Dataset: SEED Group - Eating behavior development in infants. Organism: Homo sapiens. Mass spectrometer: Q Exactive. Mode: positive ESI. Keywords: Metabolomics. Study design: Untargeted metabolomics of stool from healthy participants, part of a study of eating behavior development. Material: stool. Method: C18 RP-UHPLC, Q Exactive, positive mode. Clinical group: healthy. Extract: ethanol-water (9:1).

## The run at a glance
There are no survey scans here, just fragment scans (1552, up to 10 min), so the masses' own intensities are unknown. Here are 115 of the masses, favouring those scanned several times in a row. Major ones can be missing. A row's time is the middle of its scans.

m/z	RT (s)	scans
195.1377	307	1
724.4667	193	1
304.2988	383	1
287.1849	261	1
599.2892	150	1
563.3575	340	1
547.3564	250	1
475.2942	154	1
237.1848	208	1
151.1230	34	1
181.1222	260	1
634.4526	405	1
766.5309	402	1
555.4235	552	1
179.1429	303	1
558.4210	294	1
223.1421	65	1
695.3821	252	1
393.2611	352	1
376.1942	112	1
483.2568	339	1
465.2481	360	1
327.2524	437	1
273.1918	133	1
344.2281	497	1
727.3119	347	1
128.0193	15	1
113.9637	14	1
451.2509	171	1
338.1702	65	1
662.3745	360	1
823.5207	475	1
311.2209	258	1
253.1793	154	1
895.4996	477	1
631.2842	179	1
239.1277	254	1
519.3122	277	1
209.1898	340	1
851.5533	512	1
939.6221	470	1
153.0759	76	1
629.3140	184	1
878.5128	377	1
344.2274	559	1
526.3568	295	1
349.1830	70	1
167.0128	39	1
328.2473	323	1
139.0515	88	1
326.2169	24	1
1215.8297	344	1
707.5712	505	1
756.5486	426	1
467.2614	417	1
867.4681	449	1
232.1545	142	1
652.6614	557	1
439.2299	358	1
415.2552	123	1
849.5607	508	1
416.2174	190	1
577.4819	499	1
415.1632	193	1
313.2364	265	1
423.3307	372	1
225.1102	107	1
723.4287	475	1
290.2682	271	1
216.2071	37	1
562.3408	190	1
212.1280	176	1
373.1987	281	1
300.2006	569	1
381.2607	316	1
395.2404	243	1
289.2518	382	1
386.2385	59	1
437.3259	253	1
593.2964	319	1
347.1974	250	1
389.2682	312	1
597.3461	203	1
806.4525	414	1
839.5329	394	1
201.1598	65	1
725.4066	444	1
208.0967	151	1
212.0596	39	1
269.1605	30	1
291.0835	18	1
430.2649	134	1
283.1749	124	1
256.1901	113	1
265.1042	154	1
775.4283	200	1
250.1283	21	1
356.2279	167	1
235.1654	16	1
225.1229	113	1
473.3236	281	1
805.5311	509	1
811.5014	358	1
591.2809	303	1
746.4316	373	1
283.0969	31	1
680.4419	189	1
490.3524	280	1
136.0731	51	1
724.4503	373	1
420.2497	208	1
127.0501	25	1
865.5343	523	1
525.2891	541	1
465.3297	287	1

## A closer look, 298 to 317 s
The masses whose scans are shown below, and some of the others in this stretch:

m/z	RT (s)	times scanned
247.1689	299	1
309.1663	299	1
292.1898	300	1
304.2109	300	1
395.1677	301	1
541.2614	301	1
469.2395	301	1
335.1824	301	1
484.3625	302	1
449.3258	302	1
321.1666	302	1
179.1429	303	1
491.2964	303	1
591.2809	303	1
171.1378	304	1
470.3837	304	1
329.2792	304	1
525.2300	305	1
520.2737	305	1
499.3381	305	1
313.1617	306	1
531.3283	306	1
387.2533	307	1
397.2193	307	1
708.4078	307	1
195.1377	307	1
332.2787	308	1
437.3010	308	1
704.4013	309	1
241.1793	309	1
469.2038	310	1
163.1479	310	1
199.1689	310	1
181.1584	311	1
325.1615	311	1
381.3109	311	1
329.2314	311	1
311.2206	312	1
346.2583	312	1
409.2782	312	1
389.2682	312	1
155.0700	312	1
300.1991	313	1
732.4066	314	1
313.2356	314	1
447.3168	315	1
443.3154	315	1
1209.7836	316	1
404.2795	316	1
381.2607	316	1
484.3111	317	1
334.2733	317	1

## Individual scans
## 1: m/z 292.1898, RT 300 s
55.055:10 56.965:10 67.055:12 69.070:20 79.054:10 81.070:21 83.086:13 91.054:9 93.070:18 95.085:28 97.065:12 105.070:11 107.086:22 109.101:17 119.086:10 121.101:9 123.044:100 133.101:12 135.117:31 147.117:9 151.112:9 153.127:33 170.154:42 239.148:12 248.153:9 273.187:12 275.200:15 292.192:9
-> Tentatively N-[(3,4-dihydroxyphenyl)methyl]-8-methylnon-6-enamide, CC(C)C=CCCCCC(=O)NCc1ccc(O)c(O)c1 (C17H25NO3, [M+H]+). This scan alone may not settle the call.
Ranked candidates for C17H25NO3 [M+H]+: N-[(3,4-dihydroxyphenyl)methyl]-8-methylnon-6-enamide, CC(C)C=CCCCCC(=O)NCc1ccc(O)c(O)c1 0.51; none of these 0.49
Peak formulas, by exact mass: m/z 292.192 precursor; m/z 170.154 C10H20NO+; m/z 153.127 C10H17O+; m/z 151.112 C10H15O+; m/z 147.117 C11H15+; m/z 135.117 C10H15+; m/z 123.044 C7H7O2+; m/z 119.086 C9H11+; m/z 109.101 C8H13+; m/z 107.086 C8H11+; m/z 105.070 C8H9+; m/z 97.065 C6H9O+; m/z 95.085 C7H11+; m/z 93.070 C7H9+; m/z 91.054 C7H7+; m/z 83.086 C6H11+; m/z 81.070 C6H9+; m/z 79.054 C6H7+; m/z 69.070 C5H9+; m/z 67.055 C5H7+; m/z 55.055 C4H7+

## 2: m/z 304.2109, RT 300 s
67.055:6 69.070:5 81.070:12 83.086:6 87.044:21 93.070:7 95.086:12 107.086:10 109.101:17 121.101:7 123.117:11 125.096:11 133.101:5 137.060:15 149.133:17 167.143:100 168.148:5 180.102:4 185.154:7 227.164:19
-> Likely formula C15H26O5 ([M+NH4]+, ion C15H30NO5+).
Peak formulas, by exact mass: m/z 227.164 C13H23O3+; m/z 185.154 C11H21O2+; m/z 167.143 C11H19O+; m/z 149.133 C11H17+; m/z 137.060 C8H9O2+; m/z 125.096 C8H13O+; m/z 123.117 C9H15+; m/z 109.101 C8H13+; m/z 107.086 C8H11+; m/z 95.086 C7H11+; m/z 93.070 C7H9+; m/z 87.044 C4H7O2+; m/z 83.086 C6H11+; m/z 81.070 C6H9+; m/z 69.070 C5H9+; m/z 67.055 C5H7+

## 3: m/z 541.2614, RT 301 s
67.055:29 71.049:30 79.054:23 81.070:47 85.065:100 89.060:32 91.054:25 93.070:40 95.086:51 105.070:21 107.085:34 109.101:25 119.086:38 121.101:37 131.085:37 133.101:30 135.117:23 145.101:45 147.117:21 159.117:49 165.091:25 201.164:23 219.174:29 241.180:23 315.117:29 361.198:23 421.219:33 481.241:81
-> Precursor loses C2H4O2 to 481.241, C6H12O6 to 361.198. Fragments with one fitting formula: 159.117 C12H15+, 147.117 C11H15+, 145.101 C11H13+, 135.117 C10H15+, 131.085 C10H11+, 119.086 C9H11+, 109.101 C8H13+, 107.085 C8H11+, 105.070 C8H9+, 95.086 C7H11+, 93.070 C7H9+, 91.054 C7H7+, 89.060 C4H9O2+, 81.070 C6H9+, 79.054 C6H7+, 71.049 C4H7O+, 67.055 C5H7+. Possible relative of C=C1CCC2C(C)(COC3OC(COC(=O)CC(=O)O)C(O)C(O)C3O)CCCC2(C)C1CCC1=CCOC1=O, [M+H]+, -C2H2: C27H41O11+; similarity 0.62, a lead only.

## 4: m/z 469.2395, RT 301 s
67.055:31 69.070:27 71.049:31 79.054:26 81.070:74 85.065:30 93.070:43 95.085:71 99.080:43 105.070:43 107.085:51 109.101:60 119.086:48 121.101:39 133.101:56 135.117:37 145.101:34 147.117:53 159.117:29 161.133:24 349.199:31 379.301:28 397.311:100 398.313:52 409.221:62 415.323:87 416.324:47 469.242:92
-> Fragments with one fitting formula: 161.133 C12H17+, 159.117 C12H15+, 147.117 C11H15+, 145.101 C11H13+, 135.117 C10H15+, 119.086 C9H11+, 109.101 C8H13+, 107.085 C8H11+, 105.070 C8H9+, 95.085 C7H11+, 93.070 C7H9+, 81.070 C6H9+, 79.054 C6H7+, 71.049 C4H7O+, 69.070 C5H9+, 67.055 C5H7+.

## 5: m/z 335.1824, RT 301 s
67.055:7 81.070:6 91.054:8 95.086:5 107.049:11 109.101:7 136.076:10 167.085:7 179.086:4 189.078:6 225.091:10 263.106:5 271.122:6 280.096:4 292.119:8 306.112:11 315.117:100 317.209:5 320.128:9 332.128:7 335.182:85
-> Tentative composition C17H28NaO5+. Another ion of the same compound would help confirm this.

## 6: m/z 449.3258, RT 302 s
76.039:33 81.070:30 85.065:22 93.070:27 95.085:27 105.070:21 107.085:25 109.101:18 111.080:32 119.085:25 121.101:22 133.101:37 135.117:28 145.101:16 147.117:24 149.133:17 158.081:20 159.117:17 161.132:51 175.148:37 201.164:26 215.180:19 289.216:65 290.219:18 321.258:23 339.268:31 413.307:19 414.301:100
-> Tentative composition C27H45O5+.
Peak formulas, by exact mass: m/z 413.307 C27H41O3+; m/z 339.268 C24H35O+; m/z 321.258 C24H33+; m/z 289.216 C19H29O2+; m/z 215.180 C16H23+; m/z 201.164 C15H21+; m/z 175.148 C13H19+; m/z 161.132 C12H17+; m/z 159.117 C12H15+; m/z 149.133 C11H17+; m/z 147.117 C11H15+; m/z 145.101 C11H13+; m/z 135.117 C10H15+; m/z 119.085 C9H11+; m/z 111.080 C7H11O+; m/z 109.101 C8H13+; m/z 107.085 C8H11+; m/z 105.070 C8H9+; m/z 95.085 C7H11+; m/z 93.070 C7H9+; m/z 85.065 C5H9O+; m/z 81.070 C6H9+

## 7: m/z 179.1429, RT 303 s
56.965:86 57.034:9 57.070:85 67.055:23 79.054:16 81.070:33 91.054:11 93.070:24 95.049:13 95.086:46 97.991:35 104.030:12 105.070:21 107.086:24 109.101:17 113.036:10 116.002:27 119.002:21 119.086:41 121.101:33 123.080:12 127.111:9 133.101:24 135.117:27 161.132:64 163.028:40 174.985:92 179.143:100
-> Likely formula C12H18O ([M+H]+, ion C12H19O+).
Peak formulas, by exact mass: m/z 179.143 precursor; m/z 161.132 C12H17+; m/z 135.117 C10H15+; m/z 127.111 C8H15O+; m/z 123.080 C8H11O+; m/z 119.086 C9H11+; m/z 109.101 C8H13+; m/z 107.086 C8H11+; m/z 105.070 C8H9+; m/z 95.086 C7H11+; m/z 95.049 C6H7O+; m/z 93.070 C7H9+; m/z 91.054 C7H7+; m/z 81.070 C6H9+; m/z 79.054 C6H7+; m/z 67.055 C5H7+; m/z 57.070 C4H9+; m/z 57.034 C3H5O+

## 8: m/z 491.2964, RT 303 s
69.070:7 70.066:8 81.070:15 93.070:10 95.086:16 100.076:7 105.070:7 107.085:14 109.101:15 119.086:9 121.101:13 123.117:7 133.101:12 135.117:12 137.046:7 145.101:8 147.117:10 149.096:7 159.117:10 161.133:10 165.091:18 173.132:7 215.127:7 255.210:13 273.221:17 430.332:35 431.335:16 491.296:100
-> Tentative composition C23H43N2O9+. Another ion of the same compound would help confirm this.
Peak formulas, by exact mass: m/z 491.296 precursor; m/z 255.210 C19H27+; m/z 215.127 C11H19O4+; m/z 173.132 C13H17+; m/z 165.091 C10H13O2+; m/z 161.133 C12H17+; m/z 159.117 C12H15+; m/z 149.096 C10H13O+; m/z 147.117 C11H15+; m/z 145.101 C11H13+; m/z 135.117 C10H15+; m/z 123.117 C9H15+; m/z 119.086 C9H11+; m/z 109.101 C8H13+; m/z 107.085 C8H11+; m/z 105.070 C8H9+; m/z 100.076 C5H10NO+; m/z 95.086 C7H11+; m/z 93.070 C7H9+; m/z 81.070 C6H9+; m/z 70.066 C4H8N+; m/z 69.070 C5H9+

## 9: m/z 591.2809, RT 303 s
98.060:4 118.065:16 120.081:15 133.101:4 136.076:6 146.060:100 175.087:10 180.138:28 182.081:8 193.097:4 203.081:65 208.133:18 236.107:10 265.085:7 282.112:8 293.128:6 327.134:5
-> Tentative composition C32H39N4O7+.
Peak formulas, by exact mass: m/z 327.134 C18H19N2O4+; m/z 293.128 C18H17N2O2+; m/z 282.112 C17H16NO3+; m/z 265.085 C17H13O3+; m/z 236.107 C16H14NO+; m/z 208.133 C12H18NO2+; m/z 203.081 C11H11N2O2+; m/z 193.097 C10H13N2O2+; m/z 182.081 C9H12NO3+; m/z 180.138 C11H18NO+; m/z 175.087 C10H11N2O+; m/z 146.060 C9H8NO+; m/z 136.076 C8H10NO+; m/z 120.081 C8H10N+; m/z 118.065 C8H8N+; m/z 98.060 C5H8NO+

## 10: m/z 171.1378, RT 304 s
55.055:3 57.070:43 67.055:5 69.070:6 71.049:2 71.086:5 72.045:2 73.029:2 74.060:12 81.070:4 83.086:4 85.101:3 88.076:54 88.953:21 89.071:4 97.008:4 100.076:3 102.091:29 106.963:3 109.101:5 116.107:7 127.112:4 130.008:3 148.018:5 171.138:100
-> Composition C10H19O2+; not identified further.

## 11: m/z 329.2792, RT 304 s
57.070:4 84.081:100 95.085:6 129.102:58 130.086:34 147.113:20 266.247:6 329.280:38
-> Likely formula C18H36N2O3 ([M+H]+, ion C18H37N2O3+). Likely class: Carboxylic acids and derivatives.
Ranked candidates for C18H36N2O3 [M+H]+: Lys-C12:0, CCCCCCCCCCCC(=O)NC(CCCCN)C(=O)O 0.28; Lauroyl Lysine, CCCCCCCCCCCC(=O)NCCCCC(N)C(=O)O 0.05; none of these 0.67
Peak formulas, by exact mass: m/z 329.280 precursor; m/z 266.247 C17H32NO+; m/z 147.113 C6H15N2O2+; m/z 130.086 C6H12NO2+; m/z 129.102 C6H13N2O+; m/z 95.085 C7H11+; m/z 84.081 C5H10N+; m/z 57.070 C4H9+

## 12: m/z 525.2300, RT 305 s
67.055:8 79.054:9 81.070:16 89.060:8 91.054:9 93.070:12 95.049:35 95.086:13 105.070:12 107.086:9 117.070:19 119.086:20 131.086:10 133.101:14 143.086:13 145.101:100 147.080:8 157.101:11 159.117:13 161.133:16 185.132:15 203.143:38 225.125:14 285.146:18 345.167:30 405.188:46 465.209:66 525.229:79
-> Likely formula C24H38O11 ([M+Na]+, ion C24H38NaO11+).
Peak formulas, by exact mass: m/z 525.229 precursor; m/z 465.209 C22H34NaO9+; m/z 345.167 C18H26NaO5+; m/z 285.146 C16H22NaO3+; m/z 225.125 C14H18NaO+; m/z 203.143 C14H19O+; m/z 185.132 C14H17+; m/z 161.133 C12H17+; m/z 159.117 C12H15+; m/z 157.101 C12H13+; m/z 147.080 C10H11O+; m/z 145.101 C11H13+; m/z 143.086 C11H11+; m/z 131.086 C10H11+; m/z 119.086 C9H11+; m/z 117.070 C9H9+; m/z 107.086 C8H11+; m/z 105.070 C8H9+; m/z 95.086 C7H11+; m/z 95.049 C6H7O+; m/z 93.070 C7H9+; m/z 91.054 C7H7+; m/z 89.060 C4H9O2+; m/z 81.070 C6H9+; m/z 79.054 C6H7+; m/z 67.055 C5H7+

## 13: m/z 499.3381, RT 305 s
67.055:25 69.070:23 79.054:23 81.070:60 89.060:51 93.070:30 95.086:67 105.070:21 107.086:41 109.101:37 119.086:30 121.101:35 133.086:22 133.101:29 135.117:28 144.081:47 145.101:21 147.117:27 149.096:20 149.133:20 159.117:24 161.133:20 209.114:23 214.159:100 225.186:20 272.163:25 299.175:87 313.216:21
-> Fragments with one fitting formula: 161.133 C12H17+, 159.117 C12H15+, 149.133 C11H17+, 149.096 C10H13O+, 147.117 C11H15+, 145.101 C11H13+, 144.081 C10H10N+, 135.117 C10H15+, 119.086 C9H11+, 109.101 C8H13+, 107.086 C8H11+, 105.070 C8H9+, 95.086 C7H11+, 93.070 C7H9+, 89.060 C4H9O2+, 81.070 C6H9+, 79.054 C6H7+, 69.070 C5H9+, 67.055 C5H7+. Formula candidates: C26H47N2O7+, score 0.21.

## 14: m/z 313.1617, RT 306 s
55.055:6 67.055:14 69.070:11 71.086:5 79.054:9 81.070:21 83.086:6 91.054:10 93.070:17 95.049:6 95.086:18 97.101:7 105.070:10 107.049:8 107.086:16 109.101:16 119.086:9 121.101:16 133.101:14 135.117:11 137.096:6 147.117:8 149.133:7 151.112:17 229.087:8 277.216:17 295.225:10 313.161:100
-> Tentative composition C14H26NaO6+. The call may need more than this one scan.
Peak formulas, by exact mass: m/z 313.161 precursor; m/z 151.112 C10H15O+; m/z 149.133 C11H17+; m/z 147.117 C11H15+; m/z 137.096 C9H13O+; m/z 135.117 C10H15+; m/z 119.086 C9H11+; m/z 109.101 C8H13+; m/z 107.086 C8H11+; m/z 107.049 C7H7O+; m/z 105.070 C8H9+; m/z 97.101 C7H13+; m/z 95.086 C7H11+; m/z 95.049 C6H7O+; m/z 93.070 C7H9+; m/z 91.054 C7H7+; m/z 83.086 C6H11+; m/z 81.070 C6H9+; m/z 79.054 C6H7+; m/z 71.086 C5H11+; m/z 69.070 C5H9+; m/z 67.055 C5H7+; m/z 55.055 C4H7+

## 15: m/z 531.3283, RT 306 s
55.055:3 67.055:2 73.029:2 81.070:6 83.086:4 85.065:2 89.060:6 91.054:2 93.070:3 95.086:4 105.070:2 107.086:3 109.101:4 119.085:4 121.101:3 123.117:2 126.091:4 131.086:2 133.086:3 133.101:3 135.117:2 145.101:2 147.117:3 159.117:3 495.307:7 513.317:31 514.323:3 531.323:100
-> Precursor loses H2O to 513.317, 2 H2O to 495.307. Fragments with one fitting formula: 159.117 C12H15+, 147.117 C11H15+, 145.101 C11H13+, 135.117 C10H15+, 131.086 C10H11+, 123.117 C9H15+, 119.085 C9H11+, 109.101 C8H13+, 107.086 C8H11+, 105.070 C8H9+, 95.086 C7H11+, 93.070 C7H9+, 91.054 C7H7+, 89.060 C4H9O2+, 83.086 C6H11+, 81.070 C6H9+, 73.029 C3H5O2+, 67.055 C5H7+, 55.055 C4H7+. Formula candidates: C26H47N2O9+, score 0.49.

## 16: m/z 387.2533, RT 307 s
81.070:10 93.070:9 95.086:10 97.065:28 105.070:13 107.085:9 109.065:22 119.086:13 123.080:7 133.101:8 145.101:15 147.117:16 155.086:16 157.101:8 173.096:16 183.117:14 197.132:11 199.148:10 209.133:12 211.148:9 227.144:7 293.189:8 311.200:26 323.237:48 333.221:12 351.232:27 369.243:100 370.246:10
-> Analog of Dehydrocholic acid (CC(CCC(=O)O)C1CCC2C3C(=O)CC4CC(=O)CCC4(C)C3CC(=O)C12C); mass difference -15.9949, -O. (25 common, 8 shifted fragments) Ion C24H35O4+, neutral C24H34O4. The scaffold is a hypothesis.
Peak formulas, by exact mass: m/z 369.243 C24H33O3+; m/z 351.232 C24H31O2+; m/z 333.221 C24H29O+; m/z 323.237 C23H31O+; m/z 211.148 C16H19+; m/z 209.133 C16H17+; m/z 197.132 C15H17+; m/z 183.117 C14H15+; m/z 157.101 C12H13+; m/z 155.086 C12H11+; m/z 147.117 C11H15+; m/z 145.101 C11H13+; m/z 119.086 C9H11+; m/z 109.065 C7H9O+; m/z 107.085 C8H11+; m/z 105.070 C8H9+; m/z 95.086 C7H11+; m/z 93.070 C7H9+; m/z 81.070 C6H9+

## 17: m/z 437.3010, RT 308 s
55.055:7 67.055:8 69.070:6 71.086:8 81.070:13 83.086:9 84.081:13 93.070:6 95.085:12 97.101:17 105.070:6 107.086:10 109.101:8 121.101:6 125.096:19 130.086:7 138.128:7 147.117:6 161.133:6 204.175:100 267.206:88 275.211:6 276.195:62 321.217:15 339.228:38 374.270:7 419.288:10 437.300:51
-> Tentative composition C24H41N2O5+.
Peak formulas, by exact mass: m/z 437.300 precursor; m/z 374.270 C23H36NO3+; m/z 339.228 C18H31N2O4+; m/z 321.217 C18H29N2O3+; m/z 276.195 C17H26NO2+; m/z 275.211 C17H27N2O+; m/z 267.206 C15H27N2O2+; m/z 204.175 C14H22N+; m/z 161.133 C12H17+; m/z 147.117 C11H15+; m/z 138.128 C9H16N+; m/z 130.086 C6H12NO2+; m/z 125.096 C8H13O+; m/z 109.101 C8H13+; m/z 107.086 C8H11+; m/z 105.070 C8H9+; m/z 97.101 C7H13+; m/z 95.085 C7H11+; m/z 93.070 C7H9+; m/z 84.081 C5H10N+; m/z 83.086 C6H11+; m/z 81.070 C6H9+; m/z 71.086 C5H11+; m/z 69.070 C5H9+; m/z 67.055 C5H7+; m/z 55.055 C4H7+

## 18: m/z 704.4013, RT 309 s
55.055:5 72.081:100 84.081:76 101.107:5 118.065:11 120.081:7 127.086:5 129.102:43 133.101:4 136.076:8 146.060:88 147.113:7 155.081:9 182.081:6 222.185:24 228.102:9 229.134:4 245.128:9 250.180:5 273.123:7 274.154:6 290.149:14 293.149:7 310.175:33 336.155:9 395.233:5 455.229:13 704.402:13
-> Tentative composition C39H54N5O7+.
Peak formulas, by exact mass: m/z 704.402 precursor; m/z 455.229 C24H31N4O5+; m/z 395.233 C24H31N2O3+; m/z 336.155 C16H22N3O5+; m/z 310.175 C15H24N3O4+; m/z 293.149 C15H21N2O4+; m/z 290.149 C15H20N3O3+; m/z 274.154 C15H20N3O2+; m/z 273.123 C15H17N2O3+; m/z 250.180 C15H24NO2+; m/z 245.128 C14H17N2O2+; m/z 229.134 C14H17N2O+; m/z 228.102 C14H14NO2+; m/z 222.185 C14H24NO+; m/z 182.081 C9H12NO3+; m/z 155.081 C7H11N2O2+; m/z 147.113 C6H15N2O2+; m/z 146.060 C9H8NO+; m/z 136.076 C8H10NO+; m/z 129.102 C6H13N2O+; m/z 127.086 C6H11N2O+; m/z 120.081 C8H10N+; m/z 118.065 C8H8N+; m/z 101.107 C5H13N2+; m/z 84.081 C5H10N+; m/z 72.081 C4H10N+; m/z 55.055 C4H7+

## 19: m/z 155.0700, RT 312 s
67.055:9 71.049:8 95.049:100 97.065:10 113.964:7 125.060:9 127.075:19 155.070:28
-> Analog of 3,4-Dimethoxy-5-hydroxybenzaldehyde (COc1cc(C=O)cc(O)c1OC); mass difference -27.9949, -CO. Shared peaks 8, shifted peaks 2. Ion C8H11O3+, neutral C8H10O3. Treat the relationship as a lead only.
Peak formulas, by exact mass: m/z 155.070 precursor; m/z 127.075 C7H11O2+; m/z 95.049 C6H7O+; m/z 67.055 C5H7+

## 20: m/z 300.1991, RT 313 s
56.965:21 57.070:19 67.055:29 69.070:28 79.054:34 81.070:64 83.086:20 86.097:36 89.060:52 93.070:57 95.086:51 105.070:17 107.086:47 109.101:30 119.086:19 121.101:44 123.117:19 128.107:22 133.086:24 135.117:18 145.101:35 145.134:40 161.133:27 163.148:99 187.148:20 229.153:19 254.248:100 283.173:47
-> Composition C16H30NO2S+; not identified further.
Peak formulas, by exact mass: m/z 283.173 C16H27O2S+; m/z 187.148 C14H19+; m/z 163.148 C12H19+; m/z 161.133 C12H17+; m/z 145.101 C11H13+; m/z 135.117 C10H15+; m/z 128.107 C7H14NO+; m/z 123.117 C9H15+; m/z 119.086 C9H11+; m/z 109.101 C8H13+; m/z 107.086 C8H11+; m/z 105.070 C8H9+; m/z 95.086 C7H11+; m/z 93.070 C7H9+; m/z 86.097 C5H12N+; m/z 83.086 C6H11+; m/z 81.070 C6H9+; m/z 79.054 C6H7+; m/z 69.070 C5H9+; m/z 67.055 C5H7+; m/z 57.070 C4H9+

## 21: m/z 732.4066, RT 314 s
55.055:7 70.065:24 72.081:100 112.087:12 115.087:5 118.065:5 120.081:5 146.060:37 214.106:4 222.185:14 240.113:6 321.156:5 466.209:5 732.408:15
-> Fragments with one fitting formula: 118.065 C8H8N+, 115.087 C5H11N2O+, 72.081 C4H10N+, 70.065 C4H8N+, 55.055 C4H7+.

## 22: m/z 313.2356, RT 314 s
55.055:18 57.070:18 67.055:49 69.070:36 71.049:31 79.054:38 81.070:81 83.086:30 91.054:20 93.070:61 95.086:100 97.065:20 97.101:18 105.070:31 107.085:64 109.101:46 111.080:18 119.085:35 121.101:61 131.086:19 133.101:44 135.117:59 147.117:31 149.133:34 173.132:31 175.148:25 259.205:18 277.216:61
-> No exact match. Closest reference: FA 18:2;O ([M+H]+ 297.2424), shifted by +15.9949 (+O). 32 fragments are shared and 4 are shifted. Likely C18H32O4, observed as [M+H]+. Likely change: an extra oxygen (hydroxylated or oxidized form). Treat the relationship as a lead only.
Peak formulas, by exact mass: m/z 277.216 C18H29O2+; m/z 259.205 C18H27O+; m/z 149.133 C11H17+; m/z 147.117 C11H15+; m/z 135.117 C10H15+; m/z 131.086 C10H11+; m/z 119.085 C9H11+; m/z 111.080 C7H11O+; m/z 109.101 C8H13+; m/z 107.085 C8H11+; m/z 105.070 C8H9+; m/z 97.101 C7H13+; m/z 97.065 C6H9O+; m/z 95.086 C7H11+; m/z 93.070 C7H9+; m/z 91.054 C7H7+; m/z 83.086 C6H11+; m/z 81.070 C6H9+; m/z 79.054 C6H7+; m/z 71.049 C4H7O+; m/z 69.070 C5H9+; m/z 67.055 C5H7+; m/z 57.070 C4H9+; m/z 55.055 C4H7+

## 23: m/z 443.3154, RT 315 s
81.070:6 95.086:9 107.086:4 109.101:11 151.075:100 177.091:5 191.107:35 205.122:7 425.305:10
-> Composition C28H43O4+; not identified further.
Peak formulas, by exact mass: m/z 425.305 C28H41O3+; m/z 205.122 C13H17O2+; m/z 191.107 C12H15O2+; m/z 177.091 C11H13O2+; m/z 151.075 C9H11O2+; m/z 109.101 C8H13+; m/z 107.086 C8H11+; m/z 95.086 C7H11+; m/z 81.070 C6H9+

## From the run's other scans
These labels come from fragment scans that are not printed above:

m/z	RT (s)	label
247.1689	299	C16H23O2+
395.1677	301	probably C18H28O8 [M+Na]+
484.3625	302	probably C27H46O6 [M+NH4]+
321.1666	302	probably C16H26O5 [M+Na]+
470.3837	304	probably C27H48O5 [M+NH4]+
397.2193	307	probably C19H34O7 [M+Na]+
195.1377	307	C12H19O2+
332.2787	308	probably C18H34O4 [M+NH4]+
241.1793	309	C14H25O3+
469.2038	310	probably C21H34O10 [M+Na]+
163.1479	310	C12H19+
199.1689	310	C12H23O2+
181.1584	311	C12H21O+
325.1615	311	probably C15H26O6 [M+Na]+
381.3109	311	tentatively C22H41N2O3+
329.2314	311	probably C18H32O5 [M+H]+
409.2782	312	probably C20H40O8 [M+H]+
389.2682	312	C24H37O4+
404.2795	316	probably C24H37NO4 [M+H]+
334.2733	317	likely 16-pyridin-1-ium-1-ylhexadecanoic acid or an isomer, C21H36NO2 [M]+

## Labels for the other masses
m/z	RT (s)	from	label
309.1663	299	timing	probably [M+Na]+ of the molecule that gives 304.2109 (C15H26O5)
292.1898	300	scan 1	tentatively N-[(3,4-dihydroxyphenyl)methyl]-8-methylnon-6-enamide, C17H25NO3 [M+H]+
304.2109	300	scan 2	probably C15H26O5 [M+NH4]+
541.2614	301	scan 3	no label
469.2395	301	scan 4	no label
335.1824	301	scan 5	tentatively C17H28NaO5+
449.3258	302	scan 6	tentatively C27H45O5+
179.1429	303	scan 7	probably C12H18O [M+H]+
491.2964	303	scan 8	tentatively C23H43N2O9+
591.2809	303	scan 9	tentatively C32H39N4O7+
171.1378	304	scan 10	probably C10H19O2+
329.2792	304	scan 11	probably C18H36N2O3 [M+H]+
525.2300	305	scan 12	probably C24H38O11 [M+Na]+
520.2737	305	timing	probably [M+NH4]+ of the molecule that gives 525.2300 (C24H38O11)
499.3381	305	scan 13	no label
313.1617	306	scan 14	tentatively C14H26NaO6+
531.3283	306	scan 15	no label
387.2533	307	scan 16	C24H35O4+
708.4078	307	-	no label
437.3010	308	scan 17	tentatively C24H41N2O5+
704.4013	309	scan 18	tentatively C39H54N5O7+
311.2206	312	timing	probably [M+H-H2O]+ of the molecule that gives 329.2314 (C18H32O5)
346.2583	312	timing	probably [M+NH4]+ of the molecule that gives 329.2314 (C18H32O5)
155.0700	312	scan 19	C8H11O3+
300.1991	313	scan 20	C16H30NO2S+
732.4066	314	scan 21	no label
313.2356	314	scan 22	probably C18H32O4 [M+H]+
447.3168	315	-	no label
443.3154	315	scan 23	C28H43O4+
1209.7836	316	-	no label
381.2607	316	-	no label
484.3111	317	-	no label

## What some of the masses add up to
- At 300 s, 2 masses probably come from one molecule, C15H26O5: 304.2109 [M+NH4]+ and 309.1663 [M+Na]+.
- At 305 s, 2 masses probably come from one molecule, C24H38O11: 525.2300 [M+Na]+ and 520.2737 [M+NH4]+.
- At 311 s, 3 masses probably come from one molecule, C18H32O5: 329.2314 [M+H]+, 346.2583 [M+NH4]+ and 311.2206 [M+H-H2O]+.